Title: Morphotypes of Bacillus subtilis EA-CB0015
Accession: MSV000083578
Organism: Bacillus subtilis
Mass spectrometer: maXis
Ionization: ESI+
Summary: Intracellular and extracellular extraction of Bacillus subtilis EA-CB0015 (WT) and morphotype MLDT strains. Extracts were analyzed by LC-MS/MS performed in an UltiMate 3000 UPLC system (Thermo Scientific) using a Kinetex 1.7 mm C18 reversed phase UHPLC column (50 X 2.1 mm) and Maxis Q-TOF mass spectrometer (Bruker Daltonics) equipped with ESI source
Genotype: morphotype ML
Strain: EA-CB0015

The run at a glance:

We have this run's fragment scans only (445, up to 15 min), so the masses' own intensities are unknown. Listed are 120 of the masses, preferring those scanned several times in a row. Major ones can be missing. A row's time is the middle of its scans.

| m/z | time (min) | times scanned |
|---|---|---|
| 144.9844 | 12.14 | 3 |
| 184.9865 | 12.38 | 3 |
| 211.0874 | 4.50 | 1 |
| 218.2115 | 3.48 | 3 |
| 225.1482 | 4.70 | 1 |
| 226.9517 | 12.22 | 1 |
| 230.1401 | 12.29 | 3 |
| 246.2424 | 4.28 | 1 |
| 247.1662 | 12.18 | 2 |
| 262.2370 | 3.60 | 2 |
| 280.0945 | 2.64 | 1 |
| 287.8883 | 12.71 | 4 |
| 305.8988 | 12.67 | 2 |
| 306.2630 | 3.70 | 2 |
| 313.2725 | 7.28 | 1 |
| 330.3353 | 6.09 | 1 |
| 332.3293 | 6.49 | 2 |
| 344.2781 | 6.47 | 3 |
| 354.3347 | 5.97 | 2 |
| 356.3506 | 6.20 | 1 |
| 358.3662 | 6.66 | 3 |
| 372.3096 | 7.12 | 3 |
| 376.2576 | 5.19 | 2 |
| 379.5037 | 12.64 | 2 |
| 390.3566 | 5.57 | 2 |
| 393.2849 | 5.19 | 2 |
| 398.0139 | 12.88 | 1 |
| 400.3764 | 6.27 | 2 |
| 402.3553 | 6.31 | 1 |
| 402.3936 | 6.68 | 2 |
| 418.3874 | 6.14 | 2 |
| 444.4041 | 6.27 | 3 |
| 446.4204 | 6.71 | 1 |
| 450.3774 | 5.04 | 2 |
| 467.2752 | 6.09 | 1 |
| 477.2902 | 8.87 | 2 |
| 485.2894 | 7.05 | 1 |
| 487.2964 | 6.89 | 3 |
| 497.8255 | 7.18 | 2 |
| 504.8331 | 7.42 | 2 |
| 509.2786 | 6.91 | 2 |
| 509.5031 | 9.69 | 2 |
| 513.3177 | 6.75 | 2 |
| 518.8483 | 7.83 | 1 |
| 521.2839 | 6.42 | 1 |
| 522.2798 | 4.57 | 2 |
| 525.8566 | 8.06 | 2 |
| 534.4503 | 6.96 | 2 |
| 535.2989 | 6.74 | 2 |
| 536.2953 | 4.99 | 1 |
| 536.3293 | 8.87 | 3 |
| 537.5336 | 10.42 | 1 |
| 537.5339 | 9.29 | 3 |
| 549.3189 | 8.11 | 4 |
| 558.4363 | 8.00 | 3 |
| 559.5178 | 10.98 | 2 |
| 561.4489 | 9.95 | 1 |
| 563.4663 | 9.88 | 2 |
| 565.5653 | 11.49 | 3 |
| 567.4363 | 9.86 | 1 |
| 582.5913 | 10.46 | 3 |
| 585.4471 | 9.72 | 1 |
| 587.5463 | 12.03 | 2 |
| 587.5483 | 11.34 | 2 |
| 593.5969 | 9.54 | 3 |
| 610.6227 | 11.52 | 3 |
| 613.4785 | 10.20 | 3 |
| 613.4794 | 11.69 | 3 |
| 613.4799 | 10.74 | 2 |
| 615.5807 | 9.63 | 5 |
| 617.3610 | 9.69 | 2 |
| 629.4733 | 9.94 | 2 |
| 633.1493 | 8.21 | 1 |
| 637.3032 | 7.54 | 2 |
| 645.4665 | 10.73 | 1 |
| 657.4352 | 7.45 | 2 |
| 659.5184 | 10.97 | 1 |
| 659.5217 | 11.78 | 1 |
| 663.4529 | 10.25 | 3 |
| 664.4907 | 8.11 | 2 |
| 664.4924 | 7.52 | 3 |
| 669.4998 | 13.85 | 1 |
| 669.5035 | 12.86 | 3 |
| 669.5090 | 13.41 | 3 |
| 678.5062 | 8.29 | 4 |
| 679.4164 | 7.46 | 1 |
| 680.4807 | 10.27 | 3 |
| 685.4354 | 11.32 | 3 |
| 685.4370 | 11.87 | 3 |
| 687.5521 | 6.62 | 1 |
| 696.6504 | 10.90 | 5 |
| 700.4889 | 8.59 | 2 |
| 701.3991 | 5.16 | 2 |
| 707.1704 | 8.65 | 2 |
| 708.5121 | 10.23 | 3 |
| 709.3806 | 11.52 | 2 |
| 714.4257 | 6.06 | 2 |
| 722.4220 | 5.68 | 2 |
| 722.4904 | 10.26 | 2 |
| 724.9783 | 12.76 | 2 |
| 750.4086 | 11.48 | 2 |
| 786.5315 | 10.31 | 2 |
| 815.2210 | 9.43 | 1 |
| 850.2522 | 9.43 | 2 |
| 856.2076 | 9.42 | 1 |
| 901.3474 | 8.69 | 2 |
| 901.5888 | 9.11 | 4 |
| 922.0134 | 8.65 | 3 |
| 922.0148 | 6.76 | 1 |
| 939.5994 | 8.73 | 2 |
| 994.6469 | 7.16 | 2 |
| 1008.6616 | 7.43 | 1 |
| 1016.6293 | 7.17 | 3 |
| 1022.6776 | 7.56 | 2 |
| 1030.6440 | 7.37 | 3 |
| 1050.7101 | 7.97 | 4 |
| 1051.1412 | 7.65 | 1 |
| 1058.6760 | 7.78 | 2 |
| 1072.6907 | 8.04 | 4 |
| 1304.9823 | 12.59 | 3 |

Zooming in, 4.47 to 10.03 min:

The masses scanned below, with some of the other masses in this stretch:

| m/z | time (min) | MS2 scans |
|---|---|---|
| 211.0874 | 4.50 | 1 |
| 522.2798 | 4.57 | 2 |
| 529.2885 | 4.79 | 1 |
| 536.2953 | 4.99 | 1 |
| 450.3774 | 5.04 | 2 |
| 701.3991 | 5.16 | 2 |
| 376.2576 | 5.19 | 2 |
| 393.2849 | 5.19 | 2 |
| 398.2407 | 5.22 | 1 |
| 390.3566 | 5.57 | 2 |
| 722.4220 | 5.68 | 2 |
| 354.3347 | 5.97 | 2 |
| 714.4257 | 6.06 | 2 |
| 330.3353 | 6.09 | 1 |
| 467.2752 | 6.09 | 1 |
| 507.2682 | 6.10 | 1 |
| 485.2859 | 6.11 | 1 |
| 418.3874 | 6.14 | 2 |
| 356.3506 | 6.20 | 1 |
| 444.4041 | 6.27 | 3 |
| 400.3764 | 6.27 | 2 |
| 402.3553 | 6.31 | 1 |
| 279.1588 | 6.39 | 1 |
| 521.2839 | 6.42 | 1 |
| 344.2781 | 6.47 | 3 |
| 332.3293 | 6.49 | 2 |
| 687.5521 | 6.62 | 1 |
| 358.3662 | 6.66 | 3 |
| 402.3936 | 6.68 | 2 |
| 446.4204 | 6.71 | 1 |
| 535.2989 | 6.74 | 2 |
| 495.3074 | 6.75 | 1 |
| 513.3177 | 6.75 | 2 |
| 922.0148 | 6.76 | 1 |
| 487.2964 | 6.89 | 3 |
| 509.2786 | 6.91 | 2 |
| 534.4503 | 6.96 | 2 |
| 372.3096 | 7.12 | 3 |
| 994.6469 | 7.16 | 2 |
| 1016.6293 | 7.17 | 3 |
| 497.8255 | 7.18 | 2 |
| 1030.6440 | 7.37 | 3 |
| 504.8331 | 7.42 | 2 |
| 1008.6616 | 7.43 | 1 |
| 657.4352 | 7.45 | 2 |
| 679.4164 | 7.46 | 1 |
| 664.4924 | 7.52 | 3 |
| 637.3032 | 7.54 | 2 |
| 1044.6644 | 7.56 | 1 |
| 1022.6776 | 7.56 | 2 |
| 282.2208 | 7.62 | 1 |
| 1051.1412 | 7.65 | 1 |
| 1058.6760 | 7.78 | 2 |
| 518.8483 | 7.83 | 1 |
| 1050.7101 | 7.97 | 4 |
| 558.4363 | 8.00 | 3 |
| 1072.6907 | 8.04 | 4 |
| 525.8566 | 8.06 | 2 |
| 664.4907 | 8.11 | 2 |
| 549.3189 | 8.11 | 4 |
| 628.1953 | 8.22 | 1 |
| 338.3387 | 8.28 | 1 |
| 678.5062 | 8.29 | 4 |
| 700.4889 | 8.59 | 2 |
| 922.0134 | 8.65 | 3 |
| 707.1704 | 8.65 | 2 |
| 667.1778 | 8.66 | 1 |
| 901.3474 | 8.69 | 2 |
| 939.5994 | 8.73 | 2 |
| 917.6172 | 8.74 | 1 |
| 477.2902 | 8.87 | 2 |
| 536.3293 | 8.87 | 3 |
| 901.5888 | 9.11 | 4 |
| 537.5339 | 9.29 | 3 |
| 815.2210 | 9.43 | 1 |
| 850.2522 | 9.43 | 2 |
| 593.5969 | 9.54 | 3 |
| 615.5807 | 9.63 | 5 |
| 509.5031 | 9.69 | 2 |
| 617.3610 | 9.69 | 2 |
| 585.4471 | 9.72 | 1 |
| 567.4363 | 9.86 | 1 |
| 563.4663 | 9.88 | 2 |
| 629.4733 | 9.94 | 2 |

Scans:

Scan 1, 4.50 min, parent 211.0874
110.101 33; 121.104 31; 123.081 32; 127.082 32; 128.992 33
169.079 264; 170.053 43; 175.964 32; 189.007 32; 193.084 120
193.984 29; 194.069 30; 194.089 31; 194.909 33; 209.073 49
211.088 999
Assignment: Composition C13H11N2O+; not identified further. This scan alone may not settle the call.

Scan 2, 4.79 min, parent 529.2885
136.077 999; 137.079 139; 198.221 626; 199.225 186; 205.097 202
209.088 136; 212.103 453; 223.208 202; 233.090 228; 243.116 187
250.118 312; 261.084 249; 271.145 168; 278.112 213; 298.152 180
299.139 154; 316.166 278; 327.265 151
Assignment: Fragments with one fitting formula: 136.077 C8H10NO+. Commonly read as 136.077 (tyrosine immonium), though other structures fit. Formula: undetermined. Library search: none.

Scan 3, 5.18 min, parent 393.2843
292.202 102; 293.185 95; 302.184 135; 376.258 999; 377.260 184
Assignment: [M+NH4]+ of C21H33N3O3; best candidate, uncertain: CC(C)(C)C(=O)Nc1cc(NC(=O)C(C)(C)C)cc(NC(=O)C(C)(C)C)c1. Confidence 0.67. Likely class: Benzene and substituted derivatives.
Structure candidates for C21H33N3O3 [M+NH4]+, most likely first: CC(C)(C)C(=O)Nc1cc(NC(=O)C(C)(C)C)cc(NC(=O)C(C)(C)C)c1 0.67; N-[3,5-bis(2-methylbutanoylamino)phenyl]-2-methylbutanamide, CCC(C)C(=O)Nc1cc(NC(=O)C(C)CC)cc(NC(=O)C(C)CC)c1 0.05; something else 0.28
Peak formulas, by exact mass: 292.202 C16H26N3O2+ (loss of C5H11NO); 293.185 C16H25N2O3+ (loss of C5H12N2); 376.258 C21H34N3O3+ (loss of NH3)

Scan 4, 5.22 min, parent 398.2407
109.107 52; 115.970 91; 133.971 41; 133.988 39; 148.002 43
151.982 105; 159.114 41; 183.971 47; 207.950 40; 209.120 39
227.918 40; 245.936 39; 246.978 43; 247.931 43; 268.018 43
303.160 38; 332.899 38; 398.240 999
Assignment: Comes out with scan 3, and together they fit one molecule, C21H33N3O3, as [M+NH4]+ there and [M+Na]+ here. The ion is then C21H33N3NaO3+.

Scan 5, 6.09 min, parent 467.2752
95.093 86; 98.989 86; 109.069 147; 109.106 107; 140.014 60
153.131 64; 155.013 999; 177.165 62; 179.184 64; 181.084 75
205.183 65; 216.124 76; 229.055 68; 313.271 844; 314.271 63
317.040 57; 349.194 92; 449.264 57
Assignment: Best ion formula, uncertain: C22H44O8P+. Another ion of the same compound would help confirm this.

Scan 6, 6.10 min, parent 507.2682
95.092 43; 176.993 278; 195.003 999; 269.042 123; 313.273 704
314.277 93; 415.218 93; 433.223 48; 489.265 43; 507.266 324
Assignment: Likely the lipid LPG 16:0 (C22H45O9P, [M+Na]+). Confidence 0.89.
Peak formulas, by exact mass: 176.993 C3H7NaO5P+; 195.003 C3H9NaO6P+; 313.273 C19H37O3+ (loss of C3H8NaO6P); 507.266 precursor

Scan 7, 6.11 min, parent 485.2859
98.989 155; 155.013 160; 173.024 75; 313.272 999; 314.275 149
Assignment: Comes out with scan 6, and together they fit one molecule, C22H45O9P, as [M+Na]+ there and [M+H]+ here. [M+H]+ of LPG 16:0, C22H45O9P; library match, given at the level the spectrum supports. The spectrum gives chain length, not branching or attachment site.
Peak formulas, by exact mass: 313.272 C19H37O3+ (loss of C3H9O6P)

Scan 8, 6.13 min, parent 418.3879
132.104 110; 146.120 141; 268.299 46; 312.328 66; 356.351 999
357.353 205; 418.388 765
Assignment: Tentatively CCCCCCCCCCCCCCCCN(CCOCCO)CCOCCO or a related isomer (C24H51NO4, [M+H]+). Confidence 0.68. Likely class: Organonitrogen compounds.
Peak formulas, by exact mass: 268.299 C18H38N+ (loss of C6H14O4); 312.328 C20H42NO+ (loss of C4H10O3); 356.351 C22H46NO2+ (loss of C2H6O2); 418.388 precursor

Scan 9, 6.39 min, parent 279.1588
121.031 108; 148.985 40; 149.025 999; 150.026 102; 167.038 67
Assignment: Likely formula C16H22O4 ([M+H]+, ion C16H23O4+). Confidence 0.79. Likely class: Benzene and substituted derivatives. This scan alone may not settle the call.
Structure candidates for C16H22O4 [M+H]+, most likely first: Dibutyl phthalate, CCCCOC(=O)c1ccccc1C(=O)OCCCC 0.07; 2-O-butan-2-yl 1-O-butyl benzene-1,2-dicarboxylate, CCCCOC(=O)c1ccccc1C(=O)OC(C)CC 0.04; Diisobutyl phthalate, CC(C)COC(=O)c1ccccc1C(=O)OCC(C)C 0.03; Octyl hydrogen phthalate, CCCCCCCCOC(=O)c1ccccc1C(=O)O 0.03; something else 0.83
Peak formulas, by exact mass: 149.025 C8H5O3+ (loss of C8H18O)

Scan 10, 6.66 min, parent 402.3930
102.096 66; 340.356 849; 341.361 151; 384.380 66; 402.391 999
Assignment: Ranked ion formulas (unconfirmed): C24H52NO3+, score 0.35. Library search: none.

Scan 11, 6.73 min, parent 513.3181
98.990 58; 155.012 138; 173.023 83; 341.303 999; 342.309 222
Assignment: Likely the lipid LPG 18:0 (C24H49O9P, [M+H]+). Confidence 0.73.
Peak formulas, by exact mass: 341.303 C21H41O3+ (loss of C3H9O6P)

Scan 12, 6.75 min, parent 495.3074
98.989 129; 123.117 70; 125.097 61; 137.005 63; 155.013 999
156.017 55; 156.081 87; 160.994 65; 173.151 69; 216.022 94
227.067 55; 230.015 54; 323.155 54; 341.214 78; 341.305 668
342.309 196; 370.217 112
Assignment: Comes out with scan 11, and together they fit one molecule, C24H49O9P, as [M+H]+ there and [M+H-H2O]+ here. The ion is then C24H48O8P+.
Peak formulas, by exact mass: 123.117 C9H15+; 125.097 C8H13O+; 227.067 C7H16O6P+; 341.305 C21H41O3+ (loss of C3H7O5P)

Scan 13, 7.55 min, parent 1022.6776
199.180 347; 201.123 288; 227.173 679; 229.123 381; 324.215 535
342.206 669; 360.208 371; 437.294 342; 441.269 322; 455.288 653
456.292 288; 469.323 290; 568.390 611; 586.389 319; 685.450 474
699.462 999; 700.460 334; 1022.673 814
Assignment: [M+H]+ of C52H91N7O13; probably Surfactin B, CC(C)CCCCCCCCC1CC(=O)NC(CCC(=O)O)C(=O)NC(CC(C)C)C(=O)NC(CC(C)C)C(=O)NC(C(C)C)C(=O)NC(CC(=O)O)C(=O)NC(CC(C)C)C(=O)NC(CC(C)C)C(=O)O1 or a near isomer. Confidence 0.89. Likely class: Peptidomimetics.
Structure candidates for C52H91N7O13 [M+H]+, most likely first: Surfactin B, CC(C)CCCCCCCCC1CC(=O)NC(CCC(=O)O)C(=O)NC(CC(C)C)C(=O)NC(CC(C)C)C(=O)NC(C(C)C)C(=O)NC(CC(=O)O)C(=O)NC(CC(C)C)C(=O)NC(CC(C)C)C(=O)O1 0.08; CCC(C)C1NC(=O)C(CC(C)C)NC(=O)C(CC(=O)O)NC(=O)C(C(C)C)NC(=O)C(CC(C)C)NC(=O)C(CC(C)C)NC(=O)C(CCC(=O)O)NC(=O)CC(CCCCCCCCC(C)C)OC1=O 0.07; CCC(C)CCCCCCCC1CC(=O)NC(CCC(=O)O)C(=O)NC(CC(C)C)C(=O)NC(CC(C)C)C(=O)NC(C(C)C)C(=O)NC(CC(=O)O)C(=O)NC(CC(C)C)C(=O)NC(CC(C)C)C(=O)O1 0.05; something else 0.80
Peak formulas, by exact mass: 199.180 C11H23N2O+; 229.123 C15H17O2+; 1022.673 precursor

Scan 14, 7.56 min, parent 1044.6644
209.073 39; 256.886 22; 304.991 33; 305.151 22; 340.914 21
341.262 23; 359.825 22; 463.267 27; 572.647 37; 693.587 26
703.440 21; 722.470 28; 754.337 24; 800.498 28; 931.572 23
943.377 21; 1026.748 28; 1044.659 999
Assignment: Appears at about the same time as scan 13, and the two masses fit one molecule, C52H91N7O13, as [M+H]+ there and [M+Na]+ here. Tentatively Surfactin B, CC(C)CCCCCCCCC1CC(=O)NC(CCC(=O)O)C(=O)NC(CC(C)C)C(=O)NC(CC(C)C)C(=O)NC(C(C)C)C(=O)NC(CC(=O)O)C(=O)NC(CC(C)C)C(=O)NC(CC(C)C)C(=O)O1 or a related isomer (C52H91N7O13, [M+Na]+). This scan alone may not settle the call. Confidence 0.52.
Peak formulas, by exact mass: 209.073 C13H9N2O+; 1044.659 precursor

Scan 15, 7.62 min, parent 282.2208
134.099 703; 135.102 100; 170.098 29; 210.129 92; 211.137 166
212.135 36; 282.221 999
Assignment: Composition C20H28N+; not identified further. This scan alone may not settle the call.

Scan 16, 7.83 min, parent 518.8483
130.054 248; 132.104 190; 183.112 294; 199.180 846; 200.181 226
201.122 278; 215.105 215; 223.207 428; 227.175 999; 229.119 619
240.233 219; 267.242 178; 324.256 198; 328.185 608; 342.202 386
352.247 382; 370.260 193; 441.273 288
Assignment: Formula: undetermined. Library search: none.

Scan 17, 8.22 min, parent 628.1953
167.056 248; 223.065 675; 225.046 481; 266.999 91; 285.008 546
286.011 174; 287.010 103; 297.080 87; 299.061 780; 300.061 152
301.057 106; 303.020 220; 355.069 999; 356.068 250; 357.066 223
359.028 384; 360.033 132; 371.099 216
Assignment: Likely siloxane background ion. Confidence 0.95.

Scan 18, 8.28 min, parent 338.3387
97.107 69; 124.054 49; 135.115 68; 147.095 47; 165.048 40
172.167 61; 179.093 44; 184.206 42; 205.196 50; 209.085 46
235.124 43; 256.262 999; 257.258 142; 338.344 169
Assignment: Composition C22H44NO+; not identified further. This scan alone may not settle the call.

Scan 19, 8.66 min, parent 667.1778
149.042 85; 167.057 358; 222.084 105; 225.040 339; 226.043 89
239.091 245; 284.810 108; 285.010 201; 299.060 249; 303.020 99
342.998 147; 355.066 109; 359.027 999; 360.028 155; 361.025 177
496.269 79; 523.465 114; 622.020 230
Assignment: Likely siloxane background ion. Confidence 0.95.

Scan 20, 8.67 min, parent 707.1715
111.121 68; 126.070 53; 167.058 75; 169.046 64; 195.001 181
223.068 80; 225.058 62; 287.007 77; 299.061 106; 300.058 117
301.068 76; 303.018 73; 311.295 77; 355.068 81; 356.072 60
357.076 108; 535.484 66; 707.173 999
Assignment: Likely siloxane background ion. This scan alone may not settle the call. Confidence 0.92.

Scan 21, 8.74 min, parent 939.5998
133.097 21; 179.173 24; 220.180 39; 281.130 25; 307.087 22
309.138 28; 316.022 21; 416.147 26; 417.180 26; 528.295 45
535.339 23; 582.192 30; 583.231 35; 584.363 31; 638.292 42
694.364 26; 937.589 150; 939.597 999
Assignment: Best ion formula, uncertain: C56H84NaO10+. Another ion of the same compound would help confirm this. Confidence 0.79.
Peak formulas, by exact mass: 417.180 C19H29O10+; 583.231 C33H36NaO8+; 939.597 precursor

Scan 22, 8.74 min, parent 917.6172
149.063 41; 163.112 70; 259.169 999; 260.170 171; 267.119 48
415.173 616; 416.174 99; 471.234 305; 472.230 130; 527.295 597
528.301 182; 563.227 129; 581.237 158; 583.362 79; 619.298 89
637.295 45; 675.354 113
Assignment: [M+H]+ of C56H84O10, probably CC(C)(C)c1cc(CCC(=O)OCC(CO)(COC(=O)CCc2cc(C(C)(C)C)c(O)c(C(C)(C)C)c2)COC(=O)CCc2cc(C(C)(C)C)c(O)c(C(C)(C)C)c2)cc(C(C)(C)C)c1O. Confidence 0.71.
Structure candidates for C56H84O10 [M+H]+, most likely first: CC(C)(C)c1cc(CCC(=O)OCC(CO)(COC(=O)CCc2cc(C(C)(C)C)c(O)c(C(C)(C)C)c2)COC(=O)CCc2cc(C(C)(C)C)c(O)c(C(C)(C)C)c2)cc(C(C)(C)C)c1O 0.71; something else 0.29
Peak formulas, by exact mass: 163.112 C11H15O+; 259.169 C17H23O2+; 267.119 C21H15+; 471.234 C34H31O2+; 563.227 C32H35O9+; 581.237 C32H37O10+; 583.362 C35H51O7+; 675.354 C40H51O9+

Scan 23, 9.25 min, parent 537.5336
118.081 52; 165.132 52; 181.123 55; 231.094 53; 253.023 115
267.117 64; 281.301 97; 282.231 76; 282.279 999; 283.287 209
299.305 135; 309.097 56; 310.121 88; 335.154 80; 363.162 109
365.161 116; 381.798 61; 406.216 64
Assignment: Tentatively N-[2-(hexadecanoylamino)ethyl]hexadecanamide, CCCCCCCCCCCCCCCC(=O)NCCNC(=O)CCCCCCCCCCCCCCC or a related isomer (C34H68N2O2, [M+H]+). This scan alone may not settle the call. Confidence 0.68.
Peak formulas, by exact mass: 181.123 C11H17O2+; 282.279 C18H36NO+; 299.305 C18H39N2O+

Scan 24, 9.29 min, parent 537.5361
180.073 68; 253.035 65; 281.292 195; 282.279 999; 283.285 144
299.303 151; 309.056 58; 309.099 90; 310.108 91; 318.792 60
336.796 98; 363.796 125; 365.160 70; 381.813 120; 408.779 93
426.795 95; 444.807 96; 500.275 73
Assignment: Best ion formula, uncertain: C34H69N2O2+. Confidence 0.58.
Structure candidates for C34H68N2O2 [M+H]+, most likely first: N-[2-(hexadecanoylamino)ethyl]hexadecanamide, CCCCCCCCCCCCCCCC(=O)NCCNC(=O)CCCCCCCCCCCCCCC 0.38; something else 0.62
Peak formulas, by exact mass: 282.279 C18H36NO+

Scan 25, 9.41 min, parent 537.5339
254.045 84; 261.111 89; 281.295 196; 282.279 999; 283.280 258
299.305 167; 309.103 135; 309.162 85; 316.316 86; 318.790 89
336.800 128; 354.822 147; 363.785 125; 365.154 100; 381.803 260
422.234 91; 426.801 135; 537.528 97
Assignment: Best ion formula, uncertain: C34H69N2O2+. Confidence 0.59.
Structure candidates for C34H68N2O2 [M+H]+, most likely first: N-[2-(hexadecanoylamino)ethyl]hexadecanamide, CCCCCCCCCCCCCCCC(=O)NCCNC(=O)CCCCCCCCCCCCCCC 0.31; something else 0.69
Peak formulas, by exact mass: 281.295 C18H37N2+; 282.279 C18H36NO+; 299.305 C18H39N2O+

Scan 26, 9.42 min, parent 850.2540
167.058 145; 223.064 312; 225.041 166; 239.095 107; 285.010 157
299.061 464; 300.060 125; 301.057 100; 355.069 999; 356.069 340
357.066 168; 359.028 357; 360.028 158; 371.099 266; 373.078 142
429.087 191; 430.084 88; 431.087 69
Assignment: Likely siloxane background ion. Confidence 0.95.

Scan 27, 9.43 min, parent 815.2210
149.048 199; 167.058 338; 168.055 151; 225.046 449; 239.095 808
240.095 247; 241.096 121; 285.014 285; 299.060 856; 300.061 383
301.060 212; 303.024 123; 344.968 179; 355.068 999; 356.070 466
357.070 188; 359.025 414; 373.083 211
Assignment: Likely siloxane background ion. Confidence 0.95.

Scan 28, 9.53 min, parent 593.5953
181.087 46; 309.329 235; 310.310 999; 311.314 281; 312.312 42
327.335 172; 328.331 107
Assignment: [M+H]+ of C38H76N2O2; probably CCCCCCCCCCCCCCCCCC(=O)NCCNC(=O)CCCCCCCCCCCCCCCCC or a near isomer. Confidence 0.71. Likely class: Fatty Acyls. This scan alone may not settle the call.
Peak formulas, by exact mass: 309.329 C20H41N2+; 310.310 C20H40NO+; 327.335 C20H43N2O+

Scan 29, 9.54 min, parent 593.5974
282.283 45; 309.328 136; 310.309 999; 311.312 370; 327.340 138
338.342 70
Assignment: [M+H]+ of C38H76N2O2; probably CCCCCCCCCCCCCCCCCC(=O)NCCNC(=O)CCCCCCCCCCCCCCCCC or a near isomer. Confidence 0.73. Likely class: Fatty Acyls.
Peak formulas, by exact mass: 282.283 C18H36NO+; 309.328 C20H41N2+; 310.309 C20H40NO+; 327.340 C20H43N2O+; 338.342 C22H44NO+

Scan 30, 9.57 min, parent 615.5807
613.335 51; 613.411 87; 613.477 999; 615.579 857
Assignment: Composition C38H76N2NaO2+; not identified further. Another ion of the same compound would help confirm this.

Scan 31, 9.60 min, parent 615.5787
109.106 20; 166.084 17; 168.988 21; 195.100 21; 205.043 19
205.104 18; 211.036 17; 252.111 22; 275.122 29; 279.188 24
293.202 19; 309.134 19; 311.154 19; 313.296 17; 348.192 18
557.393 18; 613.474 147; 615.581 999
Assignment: Composition C38H76N2NaO2+; not identified further. Another ion of the same compound would help confirm this.

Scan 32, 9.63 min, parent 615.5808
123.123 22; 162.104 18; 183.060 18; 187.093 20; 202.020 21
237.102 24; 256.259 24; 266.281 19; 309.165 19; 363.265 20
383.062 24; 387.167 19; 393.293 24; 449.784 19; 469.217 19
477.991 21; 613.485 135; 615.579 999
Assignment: Composition C38H76N2NaO2+; not identified further. Another ion of the same compound would help confirm this.

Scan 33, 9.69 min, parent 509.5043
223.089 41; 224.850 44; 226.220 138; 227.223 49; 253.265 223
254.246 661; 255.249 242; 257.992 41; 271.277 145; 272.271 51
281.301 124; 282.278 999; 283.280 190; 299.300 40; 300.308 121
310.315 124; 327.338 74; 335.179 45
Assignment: Likely formula C32H64N2O2 ([M+H]+, ion C32H65N2O2+). This scan alone may not settle the call. Confidence 0.83.
Structure candidates for C32H64N2O2 [M+H]+, most likely first: N-[2-(tetradecanoylamino)ethyl]hexadecanamide, CCCCCCCCCCCCCCCC(=O)NCCNC(=O)CCCCCCCCCCCCC 0.38; something else 0.62
Peak formulas, by exact mass: 253.265 C16H33N2+; 254.246 C16H32NO+; 271.277 C16H35N2O+; 282.278 C18H36NO+; 327.338 C20H43N2O+ (loss of C12H22O)

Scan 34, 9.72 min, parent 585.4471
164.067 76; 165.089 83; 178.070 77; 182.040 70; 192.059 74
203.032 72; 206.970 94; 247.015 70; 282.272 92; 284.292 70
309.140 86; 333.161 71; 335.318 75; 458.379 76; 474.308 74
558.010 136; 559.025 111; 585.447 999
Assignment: Composition C35H62NaO5+; not identified further. Another ion of the same compound would help confirm this.

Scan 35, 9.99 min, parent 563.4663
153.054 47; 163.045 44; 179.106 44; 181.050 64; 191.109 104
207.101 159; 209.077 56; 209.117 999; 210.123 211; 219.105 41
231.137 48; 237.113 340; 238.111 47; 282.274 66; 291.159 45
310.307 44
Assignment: Likely formula C35H62O5 ([M+H]+, ion C35H63O5+). This scan alone may not settle the call. Confidence 0.90.
Peak formulas, by exact mass: 153.054 C8H9O3+; 179.106 C11H15O2+; 181.050 C9H9O4+; 207.101 C12H15O3+; 209.117 C12H17O3+; 231.137 C15H19O2+; 237.113 C13H17O4+; 291.159 C17H23O4+

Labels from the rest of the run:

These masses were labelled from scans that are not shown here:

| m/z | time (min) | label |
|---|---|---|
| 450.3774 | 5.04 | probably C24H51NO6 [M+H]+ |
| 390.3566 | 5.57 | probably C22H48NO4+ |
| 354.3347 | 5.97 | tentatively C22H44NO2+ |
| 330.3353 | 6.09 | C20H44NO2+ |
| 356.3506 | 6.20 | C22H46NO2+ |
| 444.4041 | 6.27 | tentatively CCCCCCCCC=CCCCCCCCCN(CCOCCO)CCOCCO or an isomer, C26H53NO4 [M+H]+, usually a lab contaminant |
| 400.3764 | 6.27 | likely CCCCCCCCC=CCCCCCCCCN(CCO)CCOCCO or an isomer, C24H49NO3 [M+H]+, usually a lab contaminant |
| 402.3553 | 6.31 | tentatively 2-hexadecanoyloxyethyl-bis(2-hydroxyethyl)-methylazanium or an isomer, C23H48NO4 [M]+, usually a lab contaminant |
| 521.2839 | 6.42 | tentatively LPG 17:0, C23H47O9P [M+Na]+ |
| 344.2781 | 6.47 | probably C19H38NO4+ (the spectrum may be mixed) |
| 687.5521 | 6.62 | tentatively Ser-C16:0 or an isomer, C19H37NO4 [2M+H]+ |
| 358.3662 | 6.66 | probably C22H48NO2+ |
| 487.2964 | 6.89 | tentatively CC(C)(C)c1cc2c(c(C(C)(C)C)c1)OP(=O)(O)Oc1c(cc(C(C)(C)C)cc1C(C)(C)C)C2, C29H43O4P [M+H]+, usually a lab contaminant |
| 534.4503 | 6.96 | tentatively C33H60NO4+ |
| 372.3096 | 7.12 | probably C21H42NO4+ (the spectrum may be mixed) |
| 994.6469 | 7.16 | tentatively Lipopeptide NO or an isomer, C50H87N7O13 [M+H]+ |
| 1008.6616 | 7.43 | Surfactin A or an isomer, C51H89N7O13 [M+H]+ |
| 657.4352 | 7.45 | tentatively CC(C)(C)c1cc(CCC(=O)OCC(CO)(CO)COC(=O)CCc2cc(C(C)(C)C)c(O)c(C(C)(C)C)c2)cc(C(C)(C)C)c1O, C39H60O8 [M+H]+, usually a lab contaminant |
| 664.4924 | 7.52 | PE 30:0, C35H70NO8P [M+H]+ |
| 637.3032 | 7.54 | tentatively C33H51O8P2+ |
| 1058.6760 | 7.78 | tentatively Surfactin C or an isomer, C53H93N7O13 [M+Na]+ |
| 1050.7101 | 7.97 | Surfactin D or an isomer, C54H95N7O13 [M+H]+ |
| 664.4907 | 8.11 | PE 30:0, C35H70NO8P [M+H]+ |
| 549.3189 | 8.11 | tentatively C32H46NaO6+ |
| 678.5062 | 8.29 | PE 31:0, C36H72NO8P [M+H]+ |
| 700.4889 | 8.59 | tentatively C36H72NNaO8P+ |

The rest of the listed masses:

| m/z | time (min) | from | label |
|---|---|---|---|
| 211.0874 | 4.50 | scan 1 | probably C13H11N2O+ |
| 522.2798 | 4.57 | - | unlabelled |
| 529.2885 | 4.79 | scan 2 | unlabelled |
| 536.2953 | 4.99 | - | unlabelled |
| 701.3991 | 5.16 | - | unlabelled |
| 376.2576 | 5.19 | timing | probably [M+H]+ of the molecule that gives 393.2849 (C21H33N3O3), usually a lab contaminant |
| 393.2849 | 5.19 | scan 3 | tentatively CC(C)(C)C(=O)Nc1cc(NC(=O)C(C)(C)C)cc(NC(=O)C(C)(C)C)c1, C21H33N3O3 [M+NH4]+, usually a lab contaminant |
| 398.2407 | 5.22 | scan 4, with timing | probably [M+Na]+ of the molecule that gives 393.2849 (C21H33N3O3), usually a lab contaminant |
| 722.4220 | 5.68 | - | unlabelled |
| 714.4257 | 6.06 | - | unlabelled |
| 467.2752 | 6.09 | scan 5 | tentatively C22H44O8P+ |
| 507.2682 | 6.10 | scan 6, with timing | probably [M+Na]+ of the molecule that gives 485.2859 (putatively LPG 16:0) |
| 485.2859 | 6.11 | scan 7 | putatively LPG 16:0, C22H45O9P [M+H]+ |
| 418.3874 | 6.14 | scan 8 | tentatively CCCCCCCCCCCCCCCCN(CCOCCO)CCOCCO or an isomer, C24H51NO4 [M+H]+, usually a lab contaminant |
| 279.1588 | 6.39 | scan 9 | probably C16H22O4 [M+H]+ |
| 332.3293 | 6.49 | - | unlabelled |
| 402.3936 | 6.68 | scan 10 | unlabelled |
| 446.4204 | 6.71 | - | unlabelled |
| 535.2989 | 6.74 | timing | probably [M+Na]+ of the molecule that gives 513.3177 (likely LPG 18:0) |
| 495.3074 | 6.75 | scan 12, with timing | probably [M+H-H2O]+ of the molecule that gives 513.3177 (likely LPG 18:0) |
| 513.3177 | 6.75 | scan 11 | likely LPG 18:0, C24H49O9P [M+H]+ |
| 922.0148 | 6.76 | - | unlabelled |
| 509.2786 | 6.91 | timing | probably [M+Na]+ of the molecule that gives 487.2964 (C29H43O4P), usually a lab contaminant |
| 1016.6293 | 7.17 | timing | probably [M+Na]+ of the molecule that gives 994.6469 (tentatively Lipopeptide NO or an isomer) |
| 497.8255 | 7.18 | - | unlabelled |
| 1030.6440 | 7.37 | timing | probably [M+Na]+ of the molecule that gives 1008.6616 (Surfactin A or an isomer) |
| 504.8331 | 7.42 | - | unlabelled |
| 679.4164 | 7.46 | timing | probably [M+Na]+ of the molecule that gives 657.4352 (C39H60O8), usually a lab contaminant |
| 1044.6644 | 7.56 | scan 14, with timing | probably [M+Na]+ of the molecule that gives 1022.6776 (likely Surfactin B or an isomer) |
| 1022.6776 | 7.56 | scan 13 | likely Surfactin B or an isomer, C52H91N7O13 [M+H]+ |
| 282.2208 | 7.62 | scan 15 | probably C20H28N+ |
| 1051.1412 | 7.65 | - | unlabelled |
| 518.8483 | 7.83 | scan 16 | unlabelled |
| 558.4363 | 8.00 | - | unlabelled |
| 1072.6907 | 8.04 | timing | probably [M+Na]+ of the molecule that gives 1050.7101 (Surfactin D or an isomer) |
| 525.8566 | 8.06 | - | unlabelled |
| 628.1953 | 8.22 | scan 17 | probably a siloxane background ion |
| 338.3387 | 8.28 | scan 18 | probably C22H44NO+ |
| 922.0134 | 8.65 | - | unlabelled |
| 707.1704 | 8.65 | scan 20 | probably a siloxane background ion |
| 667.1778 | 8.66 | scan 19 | probably a siloxane background ion |
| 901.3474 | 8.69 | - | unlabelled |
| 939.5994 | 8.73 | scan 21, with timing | probably [M+Na]+ of the molecule that gives 917.6172 (C56H84O10), usually a lab contaminant |
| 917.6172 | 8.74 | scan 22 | likely CC(C)(C)c1cc(CCC(=O)OCC(CO)(COC(=O)CCc2cc(C(C)(C)C)c(O)c(C(C)(C)C)c2)COC(=O)CCc2cc(C(C)(C)C)c(O)c(C(C)(C)C)c2)cc(C(C)(C)C)c1O, C56H84O10 [M+H]+, usually a lab contaminant |
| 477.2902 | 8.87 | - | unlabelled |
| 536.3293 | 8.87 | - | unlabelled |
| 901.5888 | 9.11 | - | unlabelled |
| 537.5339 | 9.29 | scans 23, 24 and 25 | tentatively N-[2-(hexadecanoylamino)ethyl]hexadecanamide or an isomer, C34H68N2O2 [M+H]+, usually a lab contaminant |
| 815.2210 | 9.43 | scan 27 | probably a siloxane background ion |
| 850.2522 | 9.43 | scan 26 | probably a siloxane background ion |
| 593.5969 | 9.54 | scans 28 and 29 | likely CCCCCCCCCCCCCCCCCC(=O)NCCNC(=O)CCCCCCCCCCCCCCCCC or an isomer, C38H76N2O2 [M+H]+, usually a lab contaminant |
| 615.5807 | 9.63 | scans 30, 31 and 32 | probably C38H76N2NaO2+ |
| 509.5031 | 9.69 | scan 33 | probably C32H64N2O2 [M+H]+ |
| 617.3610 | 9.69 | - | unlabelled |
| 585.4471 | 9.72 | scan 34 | probably C35H62NaO5+ |
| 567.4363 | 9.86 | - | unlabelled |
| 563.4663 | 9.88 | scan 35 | probably C35H62O5 [M+H]+ |
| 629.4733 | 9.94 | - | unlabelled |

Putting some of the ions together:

- At 5.19 min, 3 masses probably come from one molecule, tentatively CC(C)(C)C(=O)Nc1cc(NC(=O)C(C)(C)C)cc(NC(=O)C(C)(C)C)c1 (C21H33N3O3), usually a lab contaminant: 393.2849 [M+NH4]+, 376.2576 [M+H]+ and 398.2407 [M+Na]+.
- At 6.11 min, 2 masses probably come from one molecule, putatively LPG 16:0 (C22H45O9P): 485.2859 [M+H]+ and 507.2682 [M+Na]+.
- At 6.75 min, 3 masses probably come from one molecule, likely LPG 18:0 (C24H49O9P): 513.3177 [M+H]+, 535.2989 [M+Na]+ and 495.3074 [M+H-H2O]+.
- At 6.89 min, 2 masses probably come from one molecule, tentatively CC(C)(C)c1cc2c(c(C(C)(C)C)c1)OP(=O)(O)Oc1c(cc(C(C)(C)C)cc1C(C)(C)C)C2 (C29H43O4P), usually a lab contaminant: 487.2964 [M+H]+ and 509.2786 [M+Na]+.
- At 7.16 min, 2 masses probably come from one molecule, tentatively Lipopeptide NO or an isomer (C50H87N7O13): 994.6469 [M+H]+ and 1016.6293 [M+Na]+.
- At 7.43 min, 2 masses probably come from one molecule, Surfactin A or an isomer (C51H89N7O13): 1008.6616 [M+H]+ and 1030.6440 [M+Na]+.
- At 7.45 min, 2 masses probably come from one molecule, tentatively CC(C)(C)c1cc(CCC(=O)OCC(CO)(CO)COC(=O)CCc2cc(C(C)(C)C)c(O)c(C(C)(C)C)c2)cc(C(C)(C)C)c1O (C39H60O8), usually a lab contaminant: 657.4352 [M+H]+ and 679.4164 [M+Na]+.
- At 7.56 min, 2 masses probably come from one molecule, likely Surfactin B or an isomer (C52H91N7O13): 1022.6776 [M+H]+ and 1044.6644 [M+Na]+.
- At 7.97 min, 2 masses probably come from one molecule, Surfactin D or an isomer (C54H95N7O13): 1050.7101 [M+H]+ and 1072.6907 [M+Na]+.
- At 8.74 min, 2 masses probably come from one molecule, likely CC(C)(C)c1cc(CCC(=O)OCC(CO)(COC(=O)CCc2cc(C(C)(C)C)c(O)c(C(C)(C)C)c2)COC(=O)CCc2cc(C(C)(C)C)c(O)c(C(C)(C)C)c2)cc(C(C)(C)C)c1O (C56H84O10), usually a lab contaminant: 917.6172 [M+H]+ and 939.5994 [M+Na]+.